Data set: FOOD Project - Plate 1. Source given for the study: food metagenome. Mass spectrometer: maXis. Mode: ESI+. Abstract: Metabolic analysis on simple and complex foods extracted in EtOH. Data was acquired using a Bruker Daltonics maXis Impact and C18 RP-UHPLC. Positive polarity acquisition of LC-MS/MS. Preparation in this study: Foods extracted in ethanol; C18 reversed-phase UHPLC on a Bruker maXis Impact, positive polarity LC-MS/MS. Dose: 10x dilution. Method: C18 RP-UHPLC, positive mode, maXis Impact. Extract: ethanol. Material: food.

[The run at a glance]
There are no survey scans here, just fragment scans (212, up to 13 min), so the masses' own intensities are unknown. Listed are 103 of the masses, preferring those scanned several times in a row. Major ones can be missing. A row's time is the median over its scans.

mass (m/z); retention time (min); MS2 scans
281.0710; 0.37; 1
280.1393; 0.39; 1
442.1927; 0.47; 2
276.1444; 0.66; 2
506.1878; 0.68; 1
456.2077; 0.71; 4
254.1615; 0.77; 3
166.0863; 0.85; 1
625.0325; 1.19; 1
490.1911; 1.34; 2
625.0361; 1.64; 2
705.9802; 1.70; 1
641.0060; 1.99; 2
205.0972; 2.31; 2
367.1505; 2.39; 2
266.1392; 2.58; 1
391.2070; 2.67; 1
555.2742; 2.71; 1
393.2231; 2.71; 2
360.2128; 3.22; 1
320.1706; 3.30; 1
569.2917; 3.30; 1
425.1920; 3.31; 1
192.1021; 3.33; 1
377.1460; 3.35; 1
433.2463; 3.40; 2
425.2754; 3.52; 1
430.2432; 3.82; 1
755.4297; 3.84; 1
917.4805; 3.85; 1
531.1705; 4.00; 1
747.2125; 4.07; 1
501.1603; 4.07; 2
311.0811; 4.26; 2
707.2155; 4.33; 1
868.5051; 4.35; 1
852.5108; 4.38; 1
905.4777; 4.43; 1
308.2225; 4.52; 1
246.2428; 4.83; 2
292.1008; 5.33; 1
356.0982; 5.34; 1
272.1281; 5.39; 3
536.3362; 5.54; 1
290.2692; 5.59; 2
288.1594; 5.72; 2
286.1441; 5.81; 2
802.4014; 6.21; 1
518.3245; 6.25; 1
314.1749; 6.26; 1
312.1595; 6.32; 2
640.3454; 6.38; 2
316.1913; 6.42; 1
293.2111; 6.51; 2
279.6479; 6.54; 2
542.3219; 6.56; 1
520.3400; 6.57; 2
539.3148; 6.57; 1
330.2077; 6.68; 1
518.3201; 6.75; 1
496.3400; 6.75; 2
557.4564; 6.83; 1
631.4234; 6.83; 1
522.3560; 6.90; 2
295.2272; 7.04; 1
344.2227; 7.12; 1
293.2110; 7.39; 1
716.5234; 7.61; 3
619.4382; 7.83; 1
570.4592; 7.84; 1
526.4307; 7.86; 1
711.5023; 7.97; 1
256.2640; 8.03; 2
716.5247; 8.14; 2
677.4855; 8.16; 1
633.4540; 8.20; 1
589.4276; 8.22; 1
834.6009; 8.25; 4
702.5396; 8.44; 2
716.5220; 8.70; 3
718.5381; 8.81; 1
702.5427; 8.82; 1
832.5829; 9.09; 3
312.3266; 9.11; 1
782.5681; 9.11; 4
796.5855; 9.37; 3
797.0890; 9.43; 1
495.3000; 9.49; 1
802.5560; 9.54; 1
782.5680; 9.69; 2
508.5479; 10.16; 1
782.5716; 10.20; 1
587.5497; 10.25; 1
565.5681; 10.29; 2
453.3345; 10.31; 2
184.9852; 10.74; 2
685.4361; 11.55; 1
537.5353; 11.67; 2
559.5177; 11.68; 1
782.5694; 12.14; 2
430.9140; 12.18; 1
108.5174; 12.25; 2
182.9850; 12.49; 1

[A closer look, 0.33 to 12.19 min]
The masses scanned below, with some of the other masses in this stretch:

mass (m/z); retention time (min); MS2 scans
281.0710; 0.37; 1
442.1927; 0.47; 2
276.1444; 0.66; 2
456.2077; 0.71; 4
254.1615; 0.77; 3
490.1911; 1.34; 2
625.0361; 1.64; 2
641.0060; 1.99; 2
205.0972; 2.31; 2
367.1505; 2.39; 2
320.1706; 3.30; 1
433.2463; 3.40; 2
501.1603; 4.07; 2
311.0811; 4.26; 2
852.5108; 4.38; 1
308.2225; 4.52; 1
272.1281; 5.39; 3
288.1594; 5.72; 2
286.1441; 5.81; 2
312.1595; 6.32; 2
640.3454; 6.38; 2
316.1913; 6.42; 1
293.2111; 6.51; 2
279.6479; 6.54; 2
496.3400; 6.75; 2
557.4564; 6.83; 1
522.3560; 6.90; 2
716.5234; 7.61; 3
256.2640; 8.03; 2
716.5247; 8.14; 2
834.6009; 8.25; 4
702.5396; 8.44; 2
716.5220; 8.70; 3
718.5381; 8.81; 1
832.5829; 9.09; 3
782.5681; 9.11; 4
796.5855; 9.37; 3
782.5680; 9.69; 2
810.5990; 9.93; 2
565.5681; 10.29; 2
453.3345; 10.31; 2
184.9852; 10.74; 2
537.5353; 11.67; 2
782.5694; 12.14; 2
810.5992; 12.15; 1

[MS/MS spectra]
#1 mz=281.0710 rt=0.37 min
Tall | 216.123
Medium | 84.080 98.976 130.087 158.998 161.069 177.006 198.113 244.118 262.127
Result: Low-mass fragments fit 84.080 C5H10N+. Formula: undetermined. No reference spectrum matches.

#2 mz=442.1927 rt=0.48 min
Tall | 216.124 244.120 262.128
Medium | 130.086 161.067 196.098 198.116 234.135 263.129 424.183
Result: Precursor loses C6H12O6 to 262.128. Low-mass fragments fit 130.086 C6H12NO2+. Formula: undetermined. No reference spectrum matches.

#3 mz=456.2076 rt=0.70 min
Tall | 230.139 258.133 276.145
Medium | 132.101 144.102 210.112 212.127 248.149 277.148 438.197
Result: Precursor loses C12H20O10 to 132.101. Peaks explained: 438.197 C18H32NO11+, 258.133 C12H20NO5+, 210.112 C11H16NO3+, 132.101 C6H14NO2+. C18H34NO12+; most likely C18H33NO12 as [M+H]+. No structure assigned.

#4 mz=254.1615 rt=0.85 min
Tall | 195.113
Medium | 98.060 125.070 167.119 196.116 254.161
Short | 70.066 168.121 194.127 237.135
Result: Fragment formulas: 195.113 C10H15N2O2+, 125.070 C6H9N2O+. Tentatively Verpacamide A, NC(N)=NCCCC1NC(=O)C2CCCN2C1=O or a related isomer (C11H19N5O2, [M+H]+).

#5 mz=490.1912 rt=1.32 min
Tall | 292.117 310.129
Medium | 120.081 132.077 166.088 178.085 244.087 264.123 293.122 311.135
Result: Peaks explained: 292.117 C15H18NO5+, 264.123 C14H18NO4+, 178.085 C10H12NO2+, 120.081 C8H10N+. C21H32NO12+; most likely C21H31NO12 as [M+H]+. No structure assigned.

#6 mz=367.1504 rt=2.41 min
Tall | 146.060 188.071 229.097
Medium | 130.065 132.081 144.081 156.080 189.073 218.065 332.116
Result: Best ion formula, uncertain: C17H23N2O7+. This spectrum alone may not be enough to confirm it.

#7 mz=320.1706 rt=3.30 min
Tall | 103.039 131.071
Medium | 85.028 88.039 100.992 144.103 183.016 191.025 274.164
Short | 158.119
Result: Precursor loses CH2O2 to 274.164. Low-mass fragments fit 103.039 C4H7O3+, 88.039 C3H6NO2+, 85.028 C4H5O2+. Formula: undetermined. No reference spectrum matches.

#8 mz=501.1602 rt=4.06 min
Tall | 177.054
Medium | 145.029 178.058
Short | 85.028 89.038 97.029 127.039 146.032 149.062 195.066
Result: Precursor loses C12H20O10 to 177.054. Assigned product ions: 177.054 C10H9O3+, 145.029 C9H5O2+, 85.028 C4H5O2+. C22H29O13+; most likely C22H30O14 as [M+H-H2O]+. No structure assigned. Class: Cinnamic acids and derivatives.
Candidates for C22H30O14 [M+H-H2O]+, with the chance of each: 0.08 Sibiricose A5, COc1cc(C=CC(=O)OC2C(O)C(CO)OC2(CO)OC2OC(CO)C(O)C(O)C2O)ccc1O | 0.06 Arillatose B, COc1cc(C=CC(=O)OCC2OC(OC3(CO)OC(CO)C(O)C3O)C(O)C(O)C2O)ccc1O | 0.86 not listed

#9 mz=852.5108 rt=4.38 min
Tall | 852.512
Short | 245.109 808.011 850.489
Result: Best ion formula, uncertain: C44H71N5NaO10+.

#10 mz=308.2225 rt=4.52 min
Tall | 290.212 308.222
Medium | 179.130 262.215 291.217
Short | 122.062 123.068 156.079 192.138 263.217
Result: Precursor loses H2O to 290.212. C18H30NO3+; most likely C18H29NO3 as [M+H]+. No structure assigned.

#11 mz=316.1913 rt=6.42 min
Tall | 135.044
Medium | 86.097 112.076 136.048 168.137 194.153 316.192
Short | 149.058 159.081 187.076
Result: Likely piperettine, O=C(CCCCC=Cc1ccc2c(c1)OCO2)N1CCCCC1 (C19H25NO3, [M+H]+).
Candidates for C19H25NO3 [M+H]+, with the chance of each: 0.79 piperettine, O=C(CCCCC=Cc1ccc2c(c1)OCO2)N1CCCCC1 | 0.21 not listed

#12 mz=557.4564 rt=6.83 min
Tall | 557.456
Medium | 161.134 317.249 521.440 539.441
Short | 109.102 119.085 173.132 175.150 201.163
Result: Fragments: 201.163 C15H21+, 173.132 C13H17+, 119.085 C9H11+. Best ion formula, uncertain: C36H61O4+.

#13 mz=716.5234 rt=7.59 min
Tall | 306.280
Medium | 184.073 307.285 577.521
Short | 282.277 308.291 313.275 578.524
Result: Assigned ions: 313.275 C19H37O3+, 306.280 C20H36NO+, 184.073 C5H15NO4P+. C39H75NO8P+; most likely C39H74NO8P as [M+H]+. No structure assigned.

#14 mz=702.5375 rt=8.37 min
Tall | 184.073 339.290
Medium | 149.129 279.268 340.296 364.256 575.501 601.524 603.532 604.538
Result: Low-mass fragments fit 149.129 C6H17N2O2+. Formula: undetermined. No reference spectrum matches.

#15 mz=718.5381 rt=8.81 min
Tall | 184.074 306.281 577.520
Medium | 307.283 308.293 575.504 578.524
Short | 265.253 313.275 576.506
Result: Precursor loses C2H8NO4P to 577.520. Fragments: 577.520 C37H69O4+, 575.504 C37H67O4+, 265.253 C18H33O+, 184.074 C5H15NO4P+. Composition C39H77NO8P+; not identified further.

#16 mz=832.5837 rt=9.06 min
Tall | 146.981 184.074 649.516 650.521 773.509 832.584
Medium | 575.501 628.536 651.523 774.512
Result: Precursor loses C3H9N to 773.509. Fragments: 773.509 C43H75NaO8P+, 146.981 C2H5NaO4P+. Best ion formula, uncertain: C46H84NNaO8P+. Class: Glycerophospholipids.

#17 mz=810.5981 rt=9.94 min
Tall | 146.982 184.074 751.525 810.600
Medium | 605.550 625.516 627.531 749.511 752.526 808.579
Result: Precursor loses C3H9N to 751.525. Composition C44H86NNaO8P+; not identified further. This scan alone may not settle the call.

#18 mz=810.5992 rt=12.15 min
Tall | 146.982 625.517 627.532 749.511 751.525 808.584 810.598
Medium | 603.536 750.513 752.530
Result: Precursor loses C3H9N to 751.525. Composition C46H85NO8P+; not identified further. This scan alone may not settle the call.

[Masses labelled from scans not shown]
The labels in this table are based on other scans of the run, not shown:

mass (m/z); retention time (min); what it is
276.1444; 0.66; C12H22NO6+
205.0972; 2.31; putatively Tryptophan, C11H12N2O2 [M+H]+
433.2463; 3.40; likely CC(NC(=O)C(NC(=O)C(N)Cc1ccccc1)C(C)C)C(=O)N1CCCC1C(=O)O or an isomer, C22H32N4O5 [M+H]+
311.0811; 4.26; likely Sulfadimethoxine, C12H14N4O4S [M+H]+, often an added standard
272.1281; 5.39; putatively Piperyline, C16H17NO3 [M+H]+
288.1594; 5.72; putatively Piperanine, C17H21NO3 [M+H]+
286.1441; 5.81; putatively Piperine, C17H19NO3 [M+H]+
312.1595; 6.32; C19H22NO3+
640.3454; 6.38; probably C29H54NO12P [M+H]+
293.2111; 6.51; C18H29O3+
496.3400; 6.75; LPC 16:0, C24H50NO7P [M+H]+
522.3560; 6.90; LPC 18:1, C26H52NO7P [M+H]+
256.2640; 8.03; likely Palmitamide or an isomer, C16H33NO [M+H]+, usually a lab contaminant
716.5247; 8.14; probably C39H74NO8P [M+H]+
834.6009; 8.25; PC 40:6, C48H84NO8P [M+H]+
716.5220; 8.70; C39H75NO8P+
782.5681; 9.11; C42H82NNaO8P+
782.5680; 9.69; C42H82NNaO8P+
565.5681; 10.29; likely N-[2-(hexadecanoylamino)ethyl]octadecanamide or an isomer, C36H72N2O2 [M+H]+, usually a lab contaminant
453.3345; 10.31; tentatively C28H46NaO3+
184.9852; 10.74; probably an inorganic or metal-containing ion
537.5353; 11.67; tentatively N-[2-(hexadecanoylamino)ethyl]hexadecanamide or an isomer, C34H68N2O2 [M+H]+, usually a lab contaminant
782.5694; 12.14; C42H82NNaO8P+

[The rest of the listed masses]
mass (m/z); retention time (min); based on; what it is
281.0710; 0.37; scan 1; unassigned
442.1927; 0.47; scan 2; unassigned
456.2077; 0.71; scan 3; probably C18H33NO12 [M+H]+
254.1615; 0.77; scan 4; tentatively Verpacamide A or an isomer, C11H19N5O2 [M+H]+
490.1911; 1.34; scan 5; probably C21H31NO12 [M+H]+
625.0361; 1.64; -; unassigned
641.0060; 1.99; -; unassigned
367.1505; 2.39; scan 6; tentatively C17H23N2O7+
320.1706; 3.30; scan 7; unassigned
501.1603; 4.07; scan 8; probably C22H30O14 [M+H-H2O]+
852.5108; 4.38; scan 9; tentatively C44H71N5NaO10+
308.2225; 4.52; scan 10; probably C18H29NO3 [M+H]+
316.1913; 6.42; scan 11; likely piperettine, C19H25NO3 [M+H]+
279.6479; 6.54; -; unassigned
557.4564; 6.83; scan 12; tentatively C36H61O4+
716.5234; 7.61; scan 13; probably C39H74NO8P [M+H]+
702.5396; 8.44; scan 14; unassigned
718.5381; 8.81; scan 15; probably C39H77NO8P+
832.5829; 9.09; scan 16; tentatively C46H84NNaO8P+
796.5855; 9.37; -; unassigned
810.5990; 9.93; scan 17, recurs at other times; probably C44H86NNaO8P+ (perhaps background, or a peak's tail)
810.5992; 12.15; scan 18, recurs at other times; probably C46H85NO8P+ (perhaps background, or a peak's tail)